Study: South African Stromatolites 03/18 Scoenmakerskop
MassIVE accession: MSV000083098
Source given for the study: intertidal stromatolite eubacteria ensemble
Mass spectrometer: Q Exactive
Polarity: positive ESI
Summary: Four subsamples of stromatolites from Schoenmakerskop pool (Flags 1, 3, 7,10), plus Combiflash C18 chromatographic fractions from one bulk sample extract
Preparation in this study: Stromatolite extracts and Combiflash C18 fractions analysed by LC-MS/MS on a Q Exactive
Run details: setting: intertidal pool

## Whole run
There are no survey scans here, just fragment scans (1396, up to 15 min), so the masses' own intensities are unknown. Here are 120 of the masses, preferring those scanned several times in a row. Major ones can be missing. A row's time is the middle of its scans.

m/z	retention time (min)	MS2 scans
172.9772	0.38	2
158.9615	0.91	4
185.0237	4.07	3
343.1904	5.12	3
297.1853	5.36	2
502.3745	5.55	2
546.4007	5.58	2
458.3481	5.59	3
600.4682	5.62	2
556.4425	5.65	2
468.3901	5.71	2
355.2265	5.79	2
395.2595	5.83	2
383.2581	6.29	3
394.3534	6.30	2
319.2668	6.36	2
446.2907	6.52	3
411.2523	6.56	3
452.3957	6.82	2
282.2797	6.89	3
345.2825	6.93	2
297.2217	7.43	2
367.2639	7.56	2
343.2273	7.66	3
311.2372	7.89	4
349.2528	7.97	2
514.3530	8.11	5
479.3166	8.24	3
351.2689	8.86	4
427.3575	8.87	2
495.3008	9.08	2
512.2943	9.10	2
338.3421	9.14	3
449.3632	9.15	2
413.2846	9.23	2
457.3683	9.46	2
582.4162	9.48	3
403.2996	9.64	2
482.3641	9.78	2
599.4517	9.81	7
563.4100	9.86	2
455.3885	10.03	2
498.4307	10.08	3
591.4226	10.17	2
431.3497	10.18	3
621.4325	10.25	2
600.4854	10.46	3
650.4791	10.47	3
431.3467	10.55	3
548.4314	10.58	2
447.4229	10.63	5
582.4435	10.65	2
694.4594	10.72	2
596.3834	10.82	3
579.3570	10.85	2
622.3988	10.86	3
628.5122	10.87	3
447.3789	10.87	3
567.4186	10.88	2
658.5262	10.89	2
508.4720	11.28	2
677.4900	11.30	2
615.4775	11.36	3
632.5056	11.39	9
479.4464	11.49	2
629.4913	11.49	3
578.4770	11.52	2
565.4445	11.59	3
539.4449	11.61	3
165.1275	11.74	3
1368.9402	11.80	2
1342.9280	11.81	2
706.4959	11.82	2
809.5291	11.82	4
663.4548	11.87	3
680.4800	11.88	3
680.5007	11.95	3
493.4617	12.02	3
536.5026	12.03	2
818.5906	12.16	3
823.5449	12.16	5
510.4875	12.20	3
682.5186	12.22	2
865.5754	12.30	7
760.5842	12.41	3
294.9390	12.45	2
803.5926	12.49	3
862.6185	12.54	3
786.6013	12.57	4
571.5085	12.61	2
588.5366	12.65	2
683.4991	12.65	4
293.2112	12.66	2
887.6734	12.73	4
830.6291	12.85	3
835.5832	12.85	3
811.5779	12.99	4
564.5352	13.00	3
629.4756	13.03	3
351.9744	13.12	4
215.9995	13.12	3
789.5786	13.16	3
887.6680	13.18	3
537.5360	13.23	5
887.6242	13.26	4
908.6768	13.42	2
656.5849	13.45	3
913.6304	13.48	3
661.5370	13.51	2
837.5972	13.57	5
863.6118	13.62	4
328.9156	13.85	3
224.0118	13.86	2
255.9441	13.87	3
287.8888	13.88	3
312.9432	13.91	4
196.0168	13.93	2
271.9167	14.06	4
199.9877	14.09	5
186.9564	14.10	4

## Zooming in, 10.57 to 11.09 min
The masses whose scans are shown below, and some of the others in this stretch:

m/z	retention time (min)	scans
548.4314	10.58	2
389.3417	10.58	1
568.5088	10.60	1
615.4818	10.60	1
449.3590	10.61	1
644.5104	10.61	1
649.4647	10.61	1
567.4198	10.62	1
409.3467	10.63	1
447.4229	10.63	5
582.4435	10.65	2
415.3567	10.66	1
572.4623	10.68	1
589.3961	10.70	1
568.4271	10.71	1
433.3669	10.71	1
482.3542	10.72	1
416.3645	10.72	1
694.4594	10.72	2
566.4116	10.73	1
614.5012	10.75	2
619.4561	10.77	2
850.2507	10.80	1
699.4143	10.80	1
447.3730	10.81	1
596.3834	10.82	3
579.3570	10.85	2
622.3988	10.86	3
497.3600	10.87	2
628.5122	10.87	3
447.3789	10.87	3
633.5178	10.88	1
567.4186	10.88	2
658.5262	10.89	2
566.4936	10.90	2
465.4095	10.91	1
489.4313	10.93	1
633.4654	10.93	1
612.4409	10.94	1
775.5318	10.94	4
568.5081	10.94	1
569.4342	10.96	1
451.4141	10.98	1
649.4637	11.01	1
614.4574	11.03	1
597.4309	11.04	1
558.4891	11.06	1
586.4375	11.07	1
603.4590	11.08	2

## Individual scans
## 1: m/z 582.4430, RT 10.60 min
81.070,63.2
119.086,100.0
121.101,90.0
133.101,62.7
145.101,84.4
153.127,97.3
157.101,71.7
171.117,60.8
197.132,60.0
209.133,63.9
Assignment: Low-mass fragments fit 157.101 C12H13+, 153.127 C10H17O+, 145.101 C11H13+, 119.086 C9H11+, 81.070 C6H9+. Candidate ion formulas, none certain: C39H56N3O+ 0.27. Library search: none.

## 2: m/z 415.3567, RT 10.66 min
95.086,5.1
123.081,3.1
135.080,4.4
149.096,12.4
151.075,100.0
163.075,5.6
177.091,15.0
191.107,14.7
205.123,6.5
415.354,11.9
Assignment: Fragments: 191.107 C12H15O2+, 177.091 C11H13O2+, 151.075 C9H11O2+, 149.096 C10H13O+. Ion formula C28H47O2+; adduct and structure open. (p = 0.99).
Chance of each structure for C28H46O2 [M+H]+:
  CC(C)=CCCC(C)CCCC(C)CCCC1(C)CCc2cc(O)c(C)c(C)c2O1 (15%)
  CC(C)=CCCC(C)CCCC(C)CCCC1(C)CCc2c(C)c(O)cc(C)c2O1 (7%)
  not listed (78%)

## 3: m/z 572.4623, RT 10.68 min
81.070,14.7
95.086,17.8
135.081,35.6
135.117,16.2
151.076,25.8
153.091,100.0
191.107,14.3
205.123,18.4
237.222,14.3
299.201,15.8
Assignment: Low-mass fragments fit 135.117 C10H15+, 135.081 C9H11O+, 95.086 C7H11+, 81.070 C6H9+. Formula: undetermined. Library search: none.

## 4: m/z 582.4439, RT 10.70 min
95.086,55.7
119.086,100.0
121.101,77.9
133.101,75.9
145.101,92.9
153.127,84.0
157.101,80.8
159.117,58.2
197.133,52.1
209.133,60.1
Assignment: Low-mass fragments fit 157.101 C12H13+, 153.127 C10H17O+, 145.101 C11H13+, 133.101 C10H13+, 119.086 C9H11+. Candidate ion formulas, none certain: C37H61NO2P+ 0.14. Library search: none.

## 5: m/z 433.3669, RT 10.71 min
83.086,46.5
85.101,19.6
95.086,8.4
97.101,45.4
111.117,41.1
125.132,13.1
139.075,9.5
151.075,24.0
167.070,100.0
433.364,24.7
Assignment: Ion formula C28H49O3+; adduct and structure open. (p = 1.00). Likely class: Prenol lipids.
Chance of each structure for C28H48O3 [M+H]+:
  Cc1c(C)c2c(c(O)c1O)CCC(C)(CCCC(C)CCCC(C)CCCC(C)C)O2 (24%)
  CC1=C(C)C2(O)OC(C)(CCCC(C)CCCC(C)CCCC(C)C)CCC2=CC1=O (12%)
  Cc1cc(O)c(CO)c2c1OC(C)(CCCC(C)CCCC(C)CCCC(C)C)CC2 (9%)
  beta-Tocopheryl quinone, CC1=CC(=O)C(C)=C(CCC(C)(O)CCCC(C)CCCC(C)CCCC(C)C)C1=O (4%)
  COc1cc2c(c(C)c1O)OC(C)(CCCC(C)CCCC(C)CCCC(C)C)CC2 (3%)
  not listed (48%)

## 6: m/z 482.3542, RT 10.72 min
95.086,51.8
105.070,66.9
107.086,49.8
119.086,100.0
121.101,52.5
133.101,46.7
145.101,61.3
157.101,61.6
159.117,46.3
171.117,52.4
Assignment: Low-mass fragments fit 171.117 C13H15+, 157.101 C12H13+, 145.101 C11H13+, 119.086 C9H11+, 105.070 C8H9+. Candidate ion formulas, none certain: C33H44N3+ 0.08. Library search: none.

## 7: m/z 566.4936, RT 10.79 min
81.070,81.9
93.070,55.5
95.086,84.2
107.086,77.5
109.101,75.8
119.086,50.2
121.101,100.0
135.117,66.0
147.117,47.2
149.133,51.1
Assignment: Tentative composition C38H64NO2+. (p = 0.58)

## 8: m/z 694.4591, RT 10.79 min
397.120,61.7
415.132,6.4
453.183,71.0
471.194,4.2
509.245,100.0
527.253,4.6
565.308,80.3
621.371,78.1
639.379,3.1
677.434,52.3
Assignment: Neutral losses: NH3 to 677.434. Candidate ion formulas, none certain: C44H60N3O4+ 0.34; C42H65NO5P+ 0.08. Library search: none.

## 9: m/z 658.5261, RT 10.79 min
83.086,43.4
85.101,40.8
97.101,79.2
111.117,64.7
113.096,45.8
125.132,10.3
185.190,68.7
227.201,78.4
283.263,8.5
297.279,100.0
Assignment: Fragments: 297.279 C19H37O2+, 227.201 C14H27O2+, 185.190 C12H25O+, 113.096 C7H13O+, 111.117 C8H15+, 97.101 C7H13+. Ion C37H72NO8+, likely [M+NH4]+ of C37H68O8; structure open. (p = 0.70)

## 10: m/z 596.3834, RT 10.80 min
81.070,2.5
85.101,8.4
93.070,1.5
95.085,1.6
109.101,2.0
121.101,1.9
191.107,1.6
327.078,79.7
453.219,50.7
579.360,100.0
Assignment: Peaks explained: 579.360 C36H52O4P+, 453.219 C27H34O4P+, 327.078 C18H16O4P+, 85.101 C6H13+. Ion C36H55NO4P+, likely [M+NH4]+ of C36H51O4P; structure open. (p = 0.77) Likely class: Organic phosphoric acids and derivatives.

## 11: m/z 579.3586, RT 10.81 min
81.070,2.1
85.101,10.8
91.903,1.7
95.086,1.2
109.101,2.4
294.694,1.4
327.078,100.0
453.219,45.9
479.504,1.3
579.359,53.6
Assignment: Comes out with scan 10, and the two masses fit one molecule, C36H51O4P, as [M+NH4]+ there and [M+H]+ here. So this ion is probably C36H52O4P+.
Chance of each structure for C36H51O4P [M+H]+:
  bis(4-nonylphenyl) phenyl phosphate, CCCCCCCCCc1ccc(OP(=O)(Oc2ccccc2)Oc2ccc(CCCCCCCCC)cc2)cc1 (5%)
  bis(2-nonylphenyl) phenyl phosphate, CCCCCCCCCc1ccccc1OP(=O)(Oc1ccccc1)Oc1ccccc1CCCCCCCCC (5%)
  not listed (90%)

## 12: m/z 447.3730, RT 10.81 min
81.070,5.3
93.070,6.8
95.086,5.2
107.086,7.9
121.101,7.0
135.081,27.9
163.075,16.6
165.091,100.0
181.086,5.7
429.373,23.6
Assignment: Low-mass fragments fit 135.081 C9H11O+, 107.086 C8H11+, 95.086 C7H11+, 93.070 C7H9+, 81.070 C6H9+. Formula: undetermined. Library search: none.

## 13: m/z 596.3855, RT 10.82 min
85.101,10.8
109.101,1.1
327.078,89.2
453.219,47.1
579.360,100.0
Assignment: Neutral losses: NH3 to 579.360. Ion C36H55NO4P+, likely [M+NH4]+ of C36H51O4P; structure open. (p = 0.77) Likely class: Organic phosphoric acids and derivatives.

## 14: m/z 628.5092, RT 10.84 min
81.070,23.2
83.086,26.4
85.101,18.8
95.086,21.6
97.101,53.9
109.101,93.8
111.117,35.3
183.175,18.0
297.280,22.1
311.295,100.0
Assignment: Low-mass fragments fit 111.117 C8H15+, 109.101 C8H13+, 97.101 C7H13+, 83.086 C6H11+, 81.070 C6H9+. Candidate ion formulas, none certain: C43H66NO2+ 0.65. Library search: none.

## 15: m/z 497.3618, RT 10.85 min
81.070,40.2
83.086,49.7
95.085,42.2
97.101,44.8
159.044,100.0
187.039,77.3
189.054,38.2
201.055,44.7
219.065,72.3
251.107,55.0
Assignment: Candidate ion formulas, none certain: C32H49O4+ 0.56. Under C32H49O4+: fragments: 251.107 C17H15O2+, 219.065 C12H11O4+, 187.039 C11H7O3+, 159.044 C10H7O2+. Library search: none.

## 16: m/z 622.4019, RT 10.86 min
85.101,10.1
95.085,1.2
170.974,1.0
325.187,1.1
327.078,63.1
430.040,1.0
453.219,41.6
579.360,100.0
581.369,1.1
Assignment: Low-mass fragments fit 85.101 C6H13+. Candidate ion formulas, none certain: C40H52N3O3+ 0.08. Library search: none.

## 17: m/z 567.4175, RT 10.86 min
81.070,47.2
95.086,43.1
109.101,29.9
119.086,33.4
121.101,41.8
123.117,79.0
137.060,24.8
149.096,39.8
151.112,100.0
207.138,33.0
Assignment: Ion formula C40H55O2+; adduct and structure open. (p = 0.99) Likely class: Prenol lipids.

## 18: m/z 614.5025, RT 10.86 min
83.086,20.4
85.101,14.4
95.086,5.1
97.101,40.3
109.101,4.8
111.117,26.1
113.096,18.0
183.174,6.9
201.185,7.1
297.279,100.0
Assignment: Fragment formulas: 297.279 C19H37O2+, 97.101 C7H13+. Ion C35H68NO7+, likely [M+NH4]+ of C35H64O7; structure open. (p = 0.89)

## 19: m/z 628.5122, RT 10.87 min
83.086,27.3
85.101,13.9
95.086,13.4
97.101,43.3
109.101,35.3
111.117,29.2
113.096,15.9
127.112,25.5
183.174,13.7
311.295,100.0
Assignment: Tentative composition C36H70NO7+. (p = 0.66)

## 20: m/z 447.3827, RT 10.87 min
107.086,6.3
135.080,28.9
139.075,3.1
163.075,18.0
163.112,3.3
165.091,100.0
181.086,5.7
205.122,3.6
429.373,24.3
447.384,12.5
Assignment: Ion formula C29H51O3+; adduct and structure open. (p = 1.00) Likely class: Prenol lipids.

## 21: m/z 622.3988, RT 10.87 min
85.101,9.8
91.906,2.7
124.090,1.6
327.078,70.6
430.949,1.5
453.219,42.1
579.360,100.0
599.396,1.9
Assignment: Low-mass fragments fit 85.101 C6H13+. Candidate ion formulas, none certain: C31H62NO7P2+ 0.19. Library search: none.

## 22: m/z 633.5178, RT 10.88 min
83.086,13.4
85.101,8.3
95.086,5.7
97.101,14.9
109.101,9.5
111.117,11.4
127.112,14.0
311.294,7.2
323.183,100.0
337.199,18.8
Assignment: Low-mass fragments fit 127.112 C8H15O+, 111.117 C8H15+, 109.101 C8H13+, 97.101 C7H13+, 83.086 C6H11+. Formula: undetermined. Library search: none.

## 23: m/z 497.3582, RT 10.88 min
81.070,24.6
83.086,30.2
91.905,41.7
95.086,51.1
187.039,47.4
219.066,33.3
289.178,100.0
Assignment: Low-mass fragments fit 95.086 C7H11+, 83.086 C6H11+, 81.070 C6H9+. Formula: undetermined. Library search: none.

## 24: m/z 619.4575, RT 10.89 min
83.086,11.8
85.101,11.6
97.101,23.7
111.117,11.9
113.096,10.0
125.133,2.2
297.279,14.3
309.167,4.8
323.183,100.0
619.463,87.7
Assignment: Appears at about the same time as scan 18, and together they fit one molecule, C35H64O7, as [M+NH4]+ there and [M+Na]+ here. Going by this scan only: Low-mass fragments fit 113.096 C7H13O+, 111.117 C8H15+, 97.101 C7H13+, 85.101 C6H13+, 83.086 C6H11+. Formula: undetermined. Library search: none.

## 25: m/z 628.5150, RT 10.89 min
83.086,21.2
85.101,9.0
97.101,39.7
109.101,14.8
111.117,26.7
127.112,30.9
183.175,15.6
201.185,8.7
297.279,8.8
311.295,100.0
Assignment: Tentative composition C36H70NO7+. (p = 0.66)

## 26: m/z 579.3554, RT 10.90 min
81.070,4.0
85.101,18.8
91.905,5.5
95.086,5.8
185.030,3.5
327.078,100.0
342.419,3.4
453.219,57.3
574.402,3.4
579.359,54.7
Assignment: Appears at about the same time as scan 10, and together they fit one molecule, C36H51O4P, as [M+NH4]+ there and [M+H]+ here. From this scan alone: Low-mass fragments fit 95.086 C7H11+, 85.101 C6H13+. Formula: undetermined. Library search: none.

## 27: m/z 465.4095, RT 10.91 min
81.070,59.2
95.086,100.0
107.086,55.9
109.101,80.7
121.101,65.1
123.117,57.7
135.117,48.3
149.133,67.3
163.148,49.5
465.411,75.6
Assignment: Tentative composition C33H53O+. Another ion of the same compound would help confirm this. (p = 0.55)

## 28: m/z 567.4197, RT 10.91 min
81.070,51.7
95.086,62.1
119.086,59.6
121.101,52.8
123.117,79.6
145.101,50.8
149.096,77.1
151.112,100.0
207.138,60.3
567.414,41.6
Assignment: Fragment formulas: 207.138 C13H19O2+, 151.112 C10H15O+, 149.096 C10H13O+, 123.117 C9H15+, 119.086 C9H11+, 95.086 C7H11+. Ion C40H55O2+, likely [M+H]+ of C40H54O2; structure open. (p = 0.84) Likely class: Prenol lipids.

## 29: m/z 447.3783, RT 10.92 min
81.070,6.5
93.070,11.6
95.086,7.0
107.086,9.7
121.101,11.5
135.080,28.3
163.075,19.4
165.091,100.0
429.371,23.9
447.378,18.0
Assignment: Low-mass fragments fit 135.080 C9H11O+, 107.086 C8H11+, 95.086 C7H11+, 93.070 C7H9+, 81.070 C6H9+. Candidate ion formulas, none certain: C24H51N2O5+ 0.45. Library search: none.

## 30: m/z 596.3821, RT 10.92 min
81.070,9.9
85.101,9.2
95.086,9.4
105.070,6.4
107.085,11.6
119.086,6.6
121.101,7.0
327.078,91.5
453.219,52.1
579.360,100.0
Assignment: Low-mass fragments fit 119.086 C9H11+, 107.085 C8H11+, 95.086 C7H11+, 85.101 C6H13+, 81.070 C6H9+. Formula: undetermined. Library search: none.

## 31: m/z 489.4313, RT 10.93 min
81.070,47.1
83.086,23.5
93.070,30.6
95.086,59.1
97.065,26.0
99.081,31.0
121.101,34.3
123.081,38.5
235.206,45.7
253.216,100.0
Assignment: Tentative composition C32H57O3+. (p = 0.59)

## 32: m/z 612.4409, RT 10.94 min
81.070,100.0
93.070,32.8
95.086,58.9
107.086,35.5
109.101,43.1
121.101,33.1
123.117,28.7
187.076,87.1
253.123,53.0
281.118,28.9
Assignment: Low-mass fragments fit 109.101 C8H13+, 107.086 C8H11+, 95.086 C7H11+, 93.070 C7H9+, 81.070 C6H9+. Candidate ion formulas, none certain: C41H58NO3+ 0.24. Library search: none.

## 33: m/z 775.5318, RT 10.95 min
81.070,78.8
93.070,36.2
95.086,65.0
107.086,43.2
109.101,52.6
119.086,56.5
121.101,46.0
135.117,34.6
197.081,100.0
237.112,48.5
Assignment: Low-mass fragments fit 119.086 C9H11+, 109.101 C8H13+, 107.086 C8H11+, 95.086 C7H11+, 81.070 C6H9+. Formula: undetermined. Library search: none.

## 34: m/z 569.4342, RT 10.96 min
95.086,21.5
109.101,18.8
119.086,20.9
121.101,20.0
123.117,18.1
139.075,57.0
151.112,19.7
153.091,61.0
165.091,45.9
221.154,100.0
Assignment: Low-mass fragments fit 151.112 C10H15O+, 123.117 C9H15+, 119.086 C9H11+, 109.101 C8H13+, 95.086 C7H11+. Candidate ion formulas, none certain: C40H57O2+ 0.39. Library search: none.

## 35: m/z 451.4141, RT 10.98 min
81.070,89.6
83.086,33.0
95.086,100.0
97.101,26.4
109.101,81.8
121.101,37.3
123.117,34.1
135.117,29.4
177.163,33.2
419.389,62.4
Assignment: Neutral losses: CH4O to 419.389. A weak lead: MG 26:1, C29H56O4, [M+H-H2O]+. (p = 0.57)

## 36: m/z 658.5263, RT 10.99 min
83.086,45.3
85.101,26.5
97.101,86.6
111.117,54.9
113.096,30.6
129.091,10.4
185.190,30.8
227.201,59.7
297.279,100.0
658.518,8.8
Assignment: Assigned product ions: 297.279 C19H37O2+, 227.201 C14H27O2+, 111.117 C8H15+, 97.101 C7H13+. Ion C37H72NO8+, likely [M+NH4]+ of C37H68O8; structure open. (p = 0.71)

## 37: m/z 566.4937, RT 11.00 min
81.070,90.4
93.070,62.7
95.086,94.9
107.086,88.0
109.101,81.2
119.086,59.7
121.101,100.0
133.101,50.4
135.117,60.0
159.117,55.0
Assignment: Fragments: 107.086 C8H11+, 95.086 C7H11+, 81.070 C6H9+. Tentative composition C38H64NO2+. (p = 0.58)

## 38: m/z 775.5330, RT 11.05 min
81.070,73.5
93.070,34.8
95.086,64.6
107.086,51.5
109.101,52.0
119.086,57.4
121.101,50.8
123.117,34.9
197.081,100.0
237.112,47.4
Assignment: Low-mass fragments fit 119.086 C9H11+, 109.101 C8H13+, 107.086 C8H11+, 95.086 C7H11+, 81.070 C6H9+. Formula: undetermined. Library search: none.

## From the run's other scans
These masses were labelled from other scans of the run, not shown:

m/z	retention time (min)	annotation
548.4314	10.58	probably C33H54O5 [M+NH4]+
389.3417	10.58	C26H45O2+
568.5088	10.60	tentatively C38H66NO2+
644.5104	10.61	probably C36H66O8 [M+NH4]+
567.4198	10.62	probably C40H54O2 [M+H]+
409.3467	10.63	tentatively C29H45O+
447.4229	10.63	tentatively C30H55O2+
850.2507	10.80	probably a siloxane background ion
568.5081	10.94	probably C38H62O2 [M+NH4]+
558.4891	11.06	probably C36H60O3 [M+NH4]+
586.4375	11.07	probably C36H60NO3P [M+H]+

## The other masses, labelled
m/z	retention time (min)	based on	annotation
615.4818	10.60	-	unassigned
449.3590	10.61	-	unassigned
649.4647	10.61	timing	probably [M+Na]+ of the molecule that gives 644.5104 (C36H66O8)
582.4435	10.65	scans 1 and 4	unassigned
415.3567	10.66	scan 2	C28H47O2+
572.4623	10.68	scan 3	unassigned
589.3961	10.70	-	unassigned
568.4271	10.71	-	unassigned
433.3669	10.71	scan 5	C28H49O3+
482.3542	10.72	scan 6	unassigned
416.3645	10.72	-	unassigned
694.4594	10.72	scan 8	unassigned
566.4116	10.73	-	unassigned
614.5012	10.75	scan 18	probably C35H64O7 [M+NH4]+
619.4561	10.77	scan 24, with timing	probably [M+Na]+ of the molecule that gives 614.5012 (C35H64O7)
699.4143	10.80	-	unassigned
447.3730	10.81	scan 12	unassigned
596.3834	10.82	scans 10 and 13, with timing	probably [M+NH4]+ of the molecule that gives 579.3570 (C36H51O4P)
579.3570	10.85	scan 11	probably C36H51O4P [M+H]+
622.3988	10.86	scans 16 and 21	unassigned
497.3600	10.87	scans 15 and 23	unassigned
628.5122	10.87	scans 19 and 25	tentatively C36H70NO7+
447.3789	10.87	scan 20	C29H51O3+
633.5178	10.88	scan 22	unassigned
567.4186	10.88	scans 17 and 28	probably C40H54O2 [M+H]+
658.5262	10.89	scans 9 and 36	probably C37H68O8 [M+NH4]+
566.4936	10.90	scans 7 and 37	tentatively C38H64NO2+
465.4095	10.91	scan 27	tentatively C33H53O+
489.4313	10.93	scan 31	tentatively C32H57O3+
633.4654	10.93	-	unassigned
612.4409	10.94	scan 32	unassigned
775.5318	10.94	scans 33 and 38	unassigned
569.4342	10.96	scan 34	unassigned
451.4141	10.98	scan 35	tentatively MG 26:1, C29H56O4 [M+H-H2O]+
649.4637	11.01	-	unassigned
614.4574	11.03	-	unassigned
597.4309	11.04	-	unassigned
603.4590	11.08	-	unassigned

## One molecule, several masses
- At 10.61 min, 2 masses probably come from one molecule, C36H66O8: 644.5104 [M+NH4]+ and 649.4647 [M+Na]+.
- At 10.75 min, 2 masses probably come from one molecule, C35H64O7: 614.5012 [M+NH4]+ and 619.4561 [M+Na]+.
- At 10.85 min, 2 masses probably come from one molecule, C36H51O4P: 579.3570 [M+H]+ and 596.3834 [M+NH4]+.